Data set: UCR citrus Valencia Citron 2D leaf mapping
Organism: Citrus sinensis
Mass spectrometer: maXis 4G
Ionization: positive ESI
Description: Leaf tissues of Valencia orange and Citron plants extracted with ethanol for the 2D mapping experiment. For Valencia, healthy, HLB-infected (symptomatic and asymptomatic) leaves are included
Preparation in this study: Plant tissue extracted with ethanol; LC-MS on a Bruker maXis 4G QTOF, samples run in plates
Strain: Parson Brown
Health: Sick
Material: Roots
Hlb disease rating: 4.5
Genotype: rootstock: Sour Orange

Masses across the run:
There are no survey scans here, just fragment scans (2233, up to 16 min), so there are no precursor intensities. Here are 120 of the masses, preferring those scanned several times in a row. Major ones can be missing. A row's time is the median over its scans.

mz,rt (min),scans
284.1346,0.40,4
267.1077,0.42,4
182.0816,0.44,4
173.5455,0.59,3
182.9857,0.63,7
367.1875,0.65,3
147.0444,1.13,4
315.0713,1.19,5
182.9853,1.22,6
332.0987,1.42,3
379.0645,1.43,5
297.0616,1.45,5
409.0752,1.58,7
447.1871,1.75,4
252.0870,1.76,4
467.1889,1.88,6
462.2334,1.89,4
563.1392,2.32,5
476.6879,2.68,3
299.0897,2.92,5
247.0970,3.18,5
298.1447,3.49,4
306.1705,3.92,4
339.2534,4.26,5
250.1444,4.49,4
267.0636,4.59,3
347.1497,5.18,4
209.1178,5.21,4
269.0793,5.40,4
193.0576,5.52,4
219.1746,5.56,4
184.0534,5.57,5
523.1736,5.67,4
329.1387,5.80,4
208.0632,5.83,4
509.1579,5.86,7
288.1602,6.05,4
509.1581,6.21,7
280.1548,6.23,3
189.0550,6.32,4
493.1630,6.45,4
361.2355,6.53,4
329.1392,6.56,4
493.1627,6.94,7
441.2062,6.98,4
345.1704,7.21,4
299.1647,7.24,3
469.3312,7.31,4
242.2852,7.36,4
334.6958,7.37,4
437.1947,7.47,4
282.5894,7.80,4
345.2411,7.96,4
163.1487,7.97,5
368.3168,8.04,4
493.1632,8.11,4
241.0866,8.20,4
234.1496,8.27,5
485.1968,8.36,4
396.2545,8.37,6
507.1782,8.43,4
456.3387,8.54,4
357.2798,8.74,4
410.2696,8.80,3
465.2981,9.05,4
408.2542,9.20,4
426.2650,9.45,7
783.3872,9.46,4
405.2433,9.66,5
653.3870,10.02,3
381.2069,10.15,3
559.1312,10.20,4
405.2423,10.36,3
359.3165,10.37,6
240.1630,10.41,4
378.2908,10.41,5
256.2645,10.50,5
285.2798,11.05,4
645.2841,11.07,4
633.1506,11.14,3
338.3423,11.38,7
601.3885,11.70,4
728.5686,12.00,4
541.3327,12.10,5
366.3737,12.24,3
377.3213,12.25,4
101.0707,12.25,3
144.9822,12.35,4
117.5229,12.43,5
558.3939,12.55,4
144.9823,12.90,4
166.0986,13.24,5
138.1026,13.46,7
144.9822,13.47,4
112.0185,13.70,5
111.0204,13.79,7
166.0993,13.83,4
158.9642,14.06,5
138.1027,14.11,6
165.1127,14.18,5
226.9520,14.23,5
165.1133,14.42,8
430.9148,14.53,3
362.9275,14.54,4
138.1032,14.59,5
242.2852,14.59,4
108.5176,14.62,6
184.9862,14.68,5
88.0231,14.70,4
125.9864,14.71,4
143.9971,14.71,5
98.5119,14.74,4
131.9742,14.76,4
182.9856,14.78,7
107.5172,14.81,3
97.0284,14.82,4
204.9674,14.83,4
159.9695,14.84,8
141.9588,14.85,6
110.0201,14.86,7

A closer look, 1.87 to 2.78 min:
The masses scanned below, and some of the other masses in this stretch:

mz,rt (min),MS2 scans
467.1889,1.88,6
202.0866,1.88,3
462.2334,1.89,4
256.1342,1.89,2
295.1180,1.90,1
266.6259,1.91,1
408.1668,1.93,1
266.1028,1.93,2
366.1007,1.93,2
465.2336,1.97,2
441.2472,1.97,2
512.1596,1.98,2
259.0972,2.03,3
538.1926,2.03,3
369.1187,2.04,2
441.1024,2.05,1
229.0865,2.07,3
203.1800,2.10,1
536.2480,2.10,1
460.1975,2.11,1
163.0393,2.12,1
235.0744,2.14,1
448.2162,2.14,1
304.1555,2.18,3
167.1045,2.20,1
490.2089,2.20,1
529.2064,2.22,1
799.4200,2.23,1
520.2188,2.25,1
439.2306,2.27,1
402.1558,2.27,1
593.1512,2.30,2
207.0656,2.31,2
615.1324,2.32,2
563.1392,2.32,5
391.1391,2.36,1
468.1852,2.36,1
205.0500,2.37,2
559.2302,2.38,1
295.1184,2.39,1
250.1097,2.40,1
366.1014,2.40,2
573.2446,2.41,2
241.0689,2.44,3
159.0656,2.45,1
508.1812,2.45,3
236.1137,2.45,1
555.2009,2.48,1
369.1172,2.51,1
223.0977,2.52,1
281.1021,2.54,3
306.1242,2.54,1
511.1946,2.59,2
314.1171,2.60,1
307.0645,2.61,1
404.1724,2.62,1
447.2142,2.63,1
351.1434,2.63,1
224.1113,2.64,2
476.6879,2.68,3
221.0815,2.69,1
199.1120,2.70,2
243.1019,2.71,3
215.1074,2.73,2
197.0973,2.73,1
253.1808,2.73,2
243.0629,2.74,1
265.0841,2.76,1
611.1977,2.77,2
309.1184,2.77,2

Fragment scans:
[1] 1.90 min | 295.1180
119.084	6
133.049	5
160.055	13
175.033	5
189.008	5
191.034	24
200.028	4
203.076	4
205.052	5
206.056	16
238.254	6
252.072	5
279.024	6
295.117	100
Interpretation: C15H19O6+; most likely C15H18O6 as [M+H]+. No structure assigned.

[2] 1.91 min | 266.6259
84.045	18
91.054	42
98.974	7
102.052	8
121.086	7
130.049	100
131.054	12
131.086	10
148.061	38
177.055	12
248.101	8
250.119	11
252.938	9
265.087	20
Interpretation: Unassigned.

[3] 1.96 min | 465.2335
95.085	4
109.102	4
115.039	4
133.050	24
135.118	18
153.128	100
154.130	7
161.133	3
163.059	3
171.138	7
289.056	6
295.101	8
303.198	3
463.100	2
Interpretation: The ion is C21H37O11+. Confidence 1.00.
Peak assignments:
- 95.085 C7H11+
- 115.039 C5H7O3+
- 133.050 C5H9O4+
- 135.118 C10H15+
- 153.128 C10H17O+
- 171.138 C10H19O2+
- 295.101 C11H19O9+

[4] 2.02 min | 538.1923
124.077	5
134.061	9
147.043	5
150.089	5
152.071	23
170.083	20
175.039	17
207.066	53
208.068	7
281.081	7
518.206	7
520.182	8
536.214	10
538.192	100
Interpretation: C25H32NO12+; most likely C25H31NO12 as [M+H]+. No structure assigned. Confidence 0.96.
Possible structures for C25H31NO12 [M+H]+ (probability):
- COc1cc(C=CC(=O)OCC2OC(OCc3cnc(C)c(O)c3CO)C(O)C(O)C2O)cc(OC)c1O (in silico), p=0.18
- none of these, p=0.82
Peak assignments:
- 124.077 C7H10NO+
- 134.061 C8H8NO+
- 152.071 C8H10NO2+
- 170.083 C8H12NO3+
- 175.039 C10H7O3+
- 207.066 C11H11O4+
- 281.081 C17H13O4+
- 520.182 C25H30NO11+ (H2O lost)
- 538.192 C25H32NO12+ precursor

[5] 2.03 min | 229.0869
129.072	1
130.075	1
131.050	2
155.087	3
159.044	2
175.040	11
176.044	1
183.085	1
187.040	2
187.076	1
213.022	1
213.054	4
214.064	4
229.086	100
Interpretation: C14H13O3+; most likely C14H12O3 as [M+H]+. No structure assigned. Confidence 0.91.
Possible structures for C14H12O3 [M+H]+ (probability):
- Seselin, CC1(C)C=Cc2c(ccc3ccc(=O)oc23)O1, p=0.09
- Xanthyletin, CC1(C)C=Cc2cc3ccc(=O)oc3cc2O1, p=0.09
- none of these, p=0.82
Peak assignments:
- 129.072 C10H9+
- 131.050 C9H7O+ (C5H6O2 lost)
- 155.087 C12H11+ (C2H2O3 lost)
- 159.044 C10H7O2+ (C4H6O lost)
- 175.040 C10H7O3+ (C4H6 lost)
- 187.040 C11H7O3+ (C3H6 lost)
- 187.076 C12H11O2+ (C2H2O lost)
- 213.054 C13H9O3+ (CH4 lost)
- 229.086 C14H13O3+ precursor

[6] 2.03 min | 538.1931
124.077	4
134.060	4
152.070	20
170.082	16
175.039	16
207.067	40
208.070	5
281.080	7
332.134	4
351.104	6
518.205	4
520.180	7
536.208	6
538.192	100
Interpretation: C25H32NO12+; most likely C25H31NO12 as [M+H]+. No structure assigned. Confidence 0.95.
Possible structures for C25H31NO12 [M+H]+ (probability):
- COc1cc(C=CC(=O)OCC2OC(OCc3cnc(C)c(O)c3CO)C(O)C(O)C2O)cc(OC)c1O (in silico), p=0.18
- none of these, p=0.82
Peak assignments:
- 124.077 C7H10NO+
- 134.060 C8H8NO+
- 152.070 C8H10NO2+
- 170.082 C8H12NO3+
- 175.039 C10H7O3+
- 207.067 C11H11O4+
- 281.080 C17H13O4+
- 332.134 C14H22NO8+
- 520.180 C25H30NO11+ (H2O lost)
- 538.192 C25H32NO12+ precursor

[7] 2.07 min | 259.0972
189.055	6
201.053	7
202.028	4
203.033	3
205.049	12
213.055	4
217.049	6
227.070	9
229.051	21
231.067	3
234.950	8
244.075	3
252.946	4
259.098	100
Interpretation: The ion is C15H15O4+. Confidence 0.99.
Peak assignments:
- 189.055 C11H9O3+ (C4H6O lost)
- 203.033 C11H7O4+ (C4H8 lost)
- 205.049 C11H9O4+ (C4H6 lost)
- 213.055 C13H9O3+ (C2H6O lost)
- 217.049 C12H9O4+ (C3H6 lost)
- 227.070 C14H11O3+ (CH4O lost)
- 229.051 C13H9O4+ (C2H6 lost)
- 231.067 C13H11O4+ (C2H4 lost)
- 259.098 C15H15O4+ precursor

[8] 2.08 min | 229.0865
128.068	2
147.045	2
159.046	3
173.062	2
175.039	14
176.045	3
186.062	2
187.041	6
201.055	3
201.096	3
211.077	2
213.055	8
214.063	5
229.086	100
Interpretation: The ion is C14H13O3+. Confidence 1.00.
Peak assignments:
- 147.045 C9H7O2+ (C5H6O lost)
- 159.046 C10H7O2+ (C4H6O lost)
- 175.039 C10H7O3+ (C4H6 lost)
- 187.041 C11H7O3+ (C3H6 lost)
- 201.055 C12H9O3+ (C2H4 lost)
- 211.077 C14H11O2+ (H2O lost)
- 213.055 C13H9O3+ (CH4 lost)
- 229.086 C14H13O3+ precursor

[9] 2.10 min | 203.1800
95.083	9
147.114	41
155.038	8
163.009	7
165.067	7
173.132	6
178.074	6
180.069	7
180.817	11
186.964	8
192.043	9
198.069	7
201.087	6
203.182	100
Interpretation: The ion is C15H23+. A better scan would help confirm this.

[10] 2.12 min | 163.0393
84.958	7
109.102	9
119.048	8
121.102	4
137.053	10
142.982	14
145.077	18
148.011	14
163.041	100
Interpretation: No confident match or formula.

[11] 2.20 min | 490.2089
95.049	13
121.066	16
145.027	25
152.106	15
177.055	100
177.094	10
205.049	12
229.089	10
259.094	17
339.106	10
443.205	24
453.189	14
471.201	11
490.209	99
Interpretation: Tentative composition C25H32NO9+. A better scan would help confirm this. Confidence 0.86.
Peak assignments:
- 95.049 C6H7O+
- 121.066 C8H9O+
- 177.055 C10H9O3+
- 205.049 C11H9O4+
- 339.106 C16H19O8+
- 490.209 C25H32NO9+ precursor

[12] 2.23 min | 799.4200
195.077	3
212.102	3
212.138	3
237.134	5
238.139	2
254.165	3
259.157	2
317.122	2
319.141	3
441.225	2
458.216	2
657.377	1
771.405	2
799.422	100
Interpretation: Not annotated.

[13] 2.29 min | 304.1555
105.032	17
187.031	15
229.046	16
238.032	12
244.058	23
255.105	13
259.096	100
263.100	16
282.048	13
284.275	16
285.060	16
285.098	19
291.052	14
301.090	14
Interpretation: Tentative composition C17H22NO4+. Some main peaks are unassigned, so the spectrum may be mixed.

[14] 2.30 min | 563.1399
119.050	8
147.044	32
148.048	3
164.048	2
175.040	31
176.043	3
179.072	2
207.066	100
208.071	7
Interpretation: The ion is C26H27O14+. Confidence 0.98.
Peak assignments:
- 119.050 C8H7O+
- 147.044 C9H7O2+
- 175.040 C10H7O3+
- 207.066 C11H11O4+

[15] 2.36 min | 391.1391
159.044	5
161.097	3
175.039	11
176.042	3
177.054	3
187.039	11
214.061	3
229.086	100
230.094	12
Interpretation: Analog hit: Columbianetin glucopyranoside | CC(C)(OC1OC(CO)C(O)C(O)C1O)C1Cc2c(ccc3ccc(=O)oc23)O1 | [M+H]+ | delta -18.0106 | -H2O. That gives C20H23O8+. The formula is firmer than the structure.
Peak assignments:
- 159.044 C10H7O2+
- 161.097 C11H13O+
- 175.039 C10H7O3+
- 177.054 C10H9O3+
- 187.039 C11H7O3+
- 229.086 C14H13O3+

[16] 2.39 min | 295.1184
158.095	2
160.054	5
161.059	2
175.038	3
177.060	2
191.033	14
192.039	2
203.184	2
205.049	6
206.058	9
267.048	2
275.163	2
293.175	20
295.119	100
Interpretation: The ion is C15H19O6+. Confidence 0.96. Class: Coumarins and derivatives.
Peak assignments:
- 191.033 C10H7O4+
- 205.049 C11H9O4+ (C4H10O2 lost)
- 295.119 C15H19O6+ precursor

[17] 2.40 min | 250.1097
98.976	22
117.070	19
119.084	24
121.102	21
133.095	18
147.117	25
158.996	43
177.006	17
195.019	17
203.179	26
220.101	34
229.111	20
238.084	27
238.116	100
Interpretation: Neutral losses: CH2O to 220.101. By mass alone: 121.102 C9H13+, 117.070 C9H9+.

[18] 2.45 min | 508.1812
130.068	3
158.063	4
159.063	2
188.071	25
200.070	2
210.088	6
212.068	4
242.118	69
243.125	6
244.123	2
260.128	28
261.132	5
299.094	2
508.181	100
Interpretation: The ion is C24H30NO11+. Confidence 0.92.
Peak assignments:
- 188.071 C11H10NO2+
- 242.118 C15H16NO2+
- 243.125 C12H19O5+
- 260.128 C15H18NO3+
- 508.181 C24H30NO11+ precursor

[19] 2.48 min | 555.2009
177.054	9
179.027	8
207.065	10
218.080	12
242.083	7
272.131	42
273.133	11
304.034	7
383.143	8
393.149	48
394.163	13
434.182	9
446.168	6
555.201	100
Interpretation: Neutral losses: C6H10O5 to 393.149.

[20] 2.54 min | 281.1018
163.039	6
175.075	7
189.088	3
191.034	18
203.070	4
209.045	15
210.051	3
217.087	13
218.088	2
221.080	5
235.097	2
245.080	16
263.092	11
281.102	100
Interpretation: C14H17O6+; most likely C14H16O6 as [M+H]+. No structure assigned. Confidence 0.74.
Peak assignments:
- 163.039 C9H7O3+
- 175.075 C11H11O2+
- 191.034 C10H7O4+ (C4H10O2 lost)
- 203.070 C12H11O3+ (C2H6O3 lost)
- 209.045 C10H9O5+ (C4H8O lost)
- 217.087 C13H13O3+ (CH2O2 + H2O lost)
- 221.080 C12H13O4+ (C2H4O2 lost)
- 235.097 C13H15O4+ (CH2O2 lost)
- 245.080 C14H13O4+ (2 H2O lost)
- 263.092 C14H15O5+ (H2O lost)
- 281.102 C14H17O6+ precursor

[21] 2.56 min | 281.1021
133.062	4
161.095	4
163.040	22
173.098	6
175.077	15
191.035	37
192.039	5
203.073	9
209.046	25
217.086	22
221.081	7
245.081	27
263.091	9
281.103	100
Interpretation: C14H17O6+; most likely C14H16O6 as [M+H]+. No structure assigned. Confidence 0.73.
Peak assignments:
- 161.095 C11H13O+
- 163.040 C9H7O3+
- 173.098 C12H13O+
- 175.077 C11H11O2+
- 191.035 C10H7O4+ (C4H10O2 lost)
- 203.073 C12H11O3+ (C2H6O3 lost)
- 209.046 C10H9O5+ (C4H8O lost)
- 217.086 C13H13O3+ (CH2O2 + H2O lost)
- 221.081 C12H13O4+ (C2H4O2 lost)
- 245.081 C14H13O4+ (2 H2O lost)
- 263.091 C14H15O5+ (H2O lost)
- 281.103 C14H17O6+ precursor

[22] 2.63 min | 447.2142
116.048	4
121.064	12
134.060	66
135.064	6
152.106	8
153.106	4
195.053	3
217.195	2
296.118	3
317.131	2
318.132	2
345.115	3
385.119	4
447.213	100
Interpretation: C23H31N2O7+; most likely C23H30N2O7 as [M+H]+. No structure assigned. Confidence 0.93.
Possible structures for C23H30N2O7 [M+H]+ (probability):
- CNCCc1ccc(OC2OC(COC(=O)c3ccccc3NC)C(O)C(O)C2O)cc1 (in silico), p=0.18
- none of these, p=0.82
Peak assignments:
- 121.064 C8H9O+
- 134.060 C8H8NO+
- 447.213 C23H31N2O7+ precursor

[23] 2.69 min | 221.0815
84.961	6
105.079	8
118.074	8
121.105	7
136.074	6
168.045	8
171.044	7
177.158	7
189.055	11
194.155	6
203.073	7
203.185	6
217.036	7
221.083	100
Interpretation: Tentative composition C12H13O4+.

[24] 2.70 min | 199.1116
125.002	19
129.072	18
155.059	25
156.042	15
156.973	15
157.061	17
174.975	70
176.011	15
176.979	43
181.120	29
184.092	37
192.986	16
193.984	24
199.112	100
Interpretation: Tentative composition C14H15O+. The call may need more than this one scan. Some main peaks are unassigned, so the spectrum may be mixed.

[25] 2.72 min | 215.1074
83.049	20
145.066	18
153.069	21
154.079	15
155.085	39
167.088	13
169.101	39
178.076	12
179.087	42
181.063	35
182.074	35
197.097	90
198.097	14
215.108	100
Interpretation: The ion is C14H15O2+. Confidence 0.99.
Peak assignments:
- 83.049 C5H7O+
- 145.066 C10H9O+ (C4H6O lost)
- 153.069 C12H9+ (C2H6O2 lost)
- 155.085 C12H11+ (C2H4O2 lost)
- 169.101 C13H13+ (CH2O2 lost)
- 179.087 C14H11+ (2 H2O lost)
- 197.097 C14H13O+ (H2O lost)
- 215.108 C14H15O2+ precursor

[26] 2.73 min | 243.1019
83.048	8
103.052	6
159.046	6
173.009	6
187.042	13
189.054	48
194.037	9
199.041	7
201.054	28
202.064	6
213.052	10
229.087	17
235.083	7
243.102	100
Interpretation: The ion is C15H15O3+. Confidence 0.98.
Peak assignments:
- 83.048 C5H7O+
- 159.046 C10H7O2+ (C5H8O lost)
- 189.054 C11H9O3+ (C4H6 lost)
- 199.041 C12H7O3+ (C3H8 lost)
- 201.054 C12H9O3+ (C3H6 lost)
- 229.087 C14H13O3+ (CH2 lost)
- 243.102 C15H15O3+ precursor

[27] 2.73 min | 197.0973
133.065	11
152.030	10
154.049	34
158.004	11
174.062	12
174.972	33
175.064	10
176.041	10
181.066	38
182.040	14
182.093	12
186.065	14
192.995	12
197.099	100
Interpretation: Unassigned.

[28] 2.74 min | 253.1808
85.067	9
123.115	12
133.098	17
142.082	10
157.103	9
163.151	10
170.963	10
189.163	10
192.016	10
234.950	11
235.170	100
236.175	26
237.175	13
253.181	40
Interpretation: Tentative composition C15H25O3+. Confidence 0.84.
Peak assignments:
- 157.103 C12H13+
- 189.163 C14H21+ (CH2O2 + H2O lost)
- 235.170 C15H23O2+ (H2O lost)
- 253.181 C15H25O3+ precursor

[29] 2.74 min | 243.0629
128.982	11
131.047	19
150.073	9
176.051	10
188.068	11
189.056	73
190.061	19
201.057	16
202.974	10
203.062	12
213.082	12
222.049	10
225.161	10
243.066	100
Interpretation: Tentative composition C12H12NaO4+.

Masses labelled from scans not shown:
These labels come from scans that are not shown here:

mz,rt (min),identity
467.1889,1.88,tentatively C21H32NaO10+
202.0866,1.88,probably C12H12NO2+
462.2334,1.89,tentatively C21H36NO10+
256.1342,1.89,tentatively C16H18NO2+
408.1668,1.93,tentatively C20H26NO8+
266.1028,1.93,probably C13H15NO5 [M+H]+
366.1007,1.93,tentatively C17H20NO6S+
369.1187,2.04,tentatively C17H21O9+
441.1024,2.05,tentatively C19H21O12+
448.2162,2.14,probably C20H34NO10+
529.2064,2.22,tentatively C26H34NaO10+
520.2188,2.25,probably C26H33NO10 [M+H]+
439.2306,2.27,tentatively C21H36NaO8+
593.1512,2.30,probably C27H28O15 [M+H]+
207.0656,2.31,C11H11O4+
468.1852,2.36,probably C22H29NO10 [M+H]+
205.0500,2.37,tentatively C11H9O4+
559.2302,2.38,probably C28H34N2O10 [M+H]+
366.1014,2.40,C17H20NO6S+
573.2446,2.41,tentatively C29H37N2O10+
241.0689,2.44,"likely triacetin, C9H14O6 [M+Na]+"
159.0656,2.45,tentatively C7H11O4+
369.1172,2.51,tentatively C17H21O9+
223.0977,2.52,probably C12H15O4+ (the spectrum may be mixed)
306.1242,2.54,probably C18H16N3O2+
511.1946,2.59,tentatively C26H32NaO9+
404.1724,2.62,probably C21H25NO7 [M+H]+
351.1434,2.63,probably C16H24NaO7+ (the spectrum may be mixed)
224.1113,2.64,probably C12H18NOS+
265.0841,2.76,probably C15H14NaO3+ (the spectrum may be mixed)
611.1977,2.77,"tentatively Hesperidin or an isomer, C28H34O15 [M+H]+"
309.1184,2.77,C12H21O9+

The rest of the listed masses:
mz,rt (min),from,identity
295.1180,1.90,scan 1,probably C15H18O6 [M+H]+
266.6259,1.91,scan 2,unlabelled
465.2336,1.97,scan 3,C21H37O11+
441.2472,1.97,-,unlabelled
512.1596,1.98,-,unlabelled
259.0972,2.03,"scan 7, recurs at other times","C15H15O4+ (perhaps background, or a peak's tail)"
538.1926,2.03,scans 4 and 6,probably C25H31NO12 [M+H]+
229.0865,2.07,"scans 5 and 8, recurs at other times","probably C14H12O3 [M+H]+ (perhaps background, or a peak's tail)"
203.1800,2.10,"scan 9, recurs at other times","probably C15H23+ (perhaps background, or a peak's tail)"
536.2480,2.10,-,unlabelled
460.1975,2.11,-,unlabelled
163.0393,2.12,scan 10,unlabelled
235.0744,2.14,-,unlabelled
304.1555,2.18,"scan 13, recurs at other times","tentatively C17H22NO4+ (the spectrum may be mixed) (perhaps background, or a peak's tail)"
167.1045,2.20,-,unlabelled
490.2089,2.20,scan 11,tentatively C25H32NO9+
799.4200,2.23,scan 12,unlabelled
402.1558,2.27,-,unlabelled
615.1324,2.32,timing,probably [M+Na]+ of the molecule that gives 593.1512 (C27H28O15)
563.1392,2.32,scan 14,C26H27O14+
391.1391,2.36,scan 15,C20H23O8+
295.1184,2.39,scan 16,C15H19O6+
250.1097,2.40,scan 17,unlabelled
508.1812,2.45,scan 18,C24H30NO11+
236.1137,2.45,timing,probably [M+NH4]+ of the molecule that gives 241.0689 (likely triacetin)
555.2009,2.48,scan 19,unlabelled
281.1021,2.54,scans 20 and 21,probably C14H16O6 [M+H]+
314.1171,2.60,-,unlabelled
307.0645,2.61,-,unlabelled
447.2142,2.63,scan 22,probably C23H30N2O7 [M+H]+
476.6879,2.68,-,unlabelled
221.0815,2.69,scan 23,tentatively C12H13O4+
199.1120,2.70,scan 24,tentatively C14H15O+ (the spectrum may be mixed)
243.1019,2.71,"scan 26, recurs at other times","C15H15O3+ (perhaps background, or a peak's tail)"
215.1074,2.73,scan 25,C14H15O2+
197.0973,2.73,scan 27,unlabelled
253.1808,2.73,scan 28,tentatively C15H25O3+
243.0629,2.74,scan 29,tentatively C12H12NaO4+

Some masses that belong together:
- At 2.30 min, 2 masses probably come from one molecule, C27H28O15: 593.1512 [M+H]+ and 615.1324 [M+Na]+.
- At 2.44 min, 2 masses probably come from one molecule, likely triacetin (C9H14O6): 241.0689 [M+Na]+ and 236.1137 [M+NH4]+.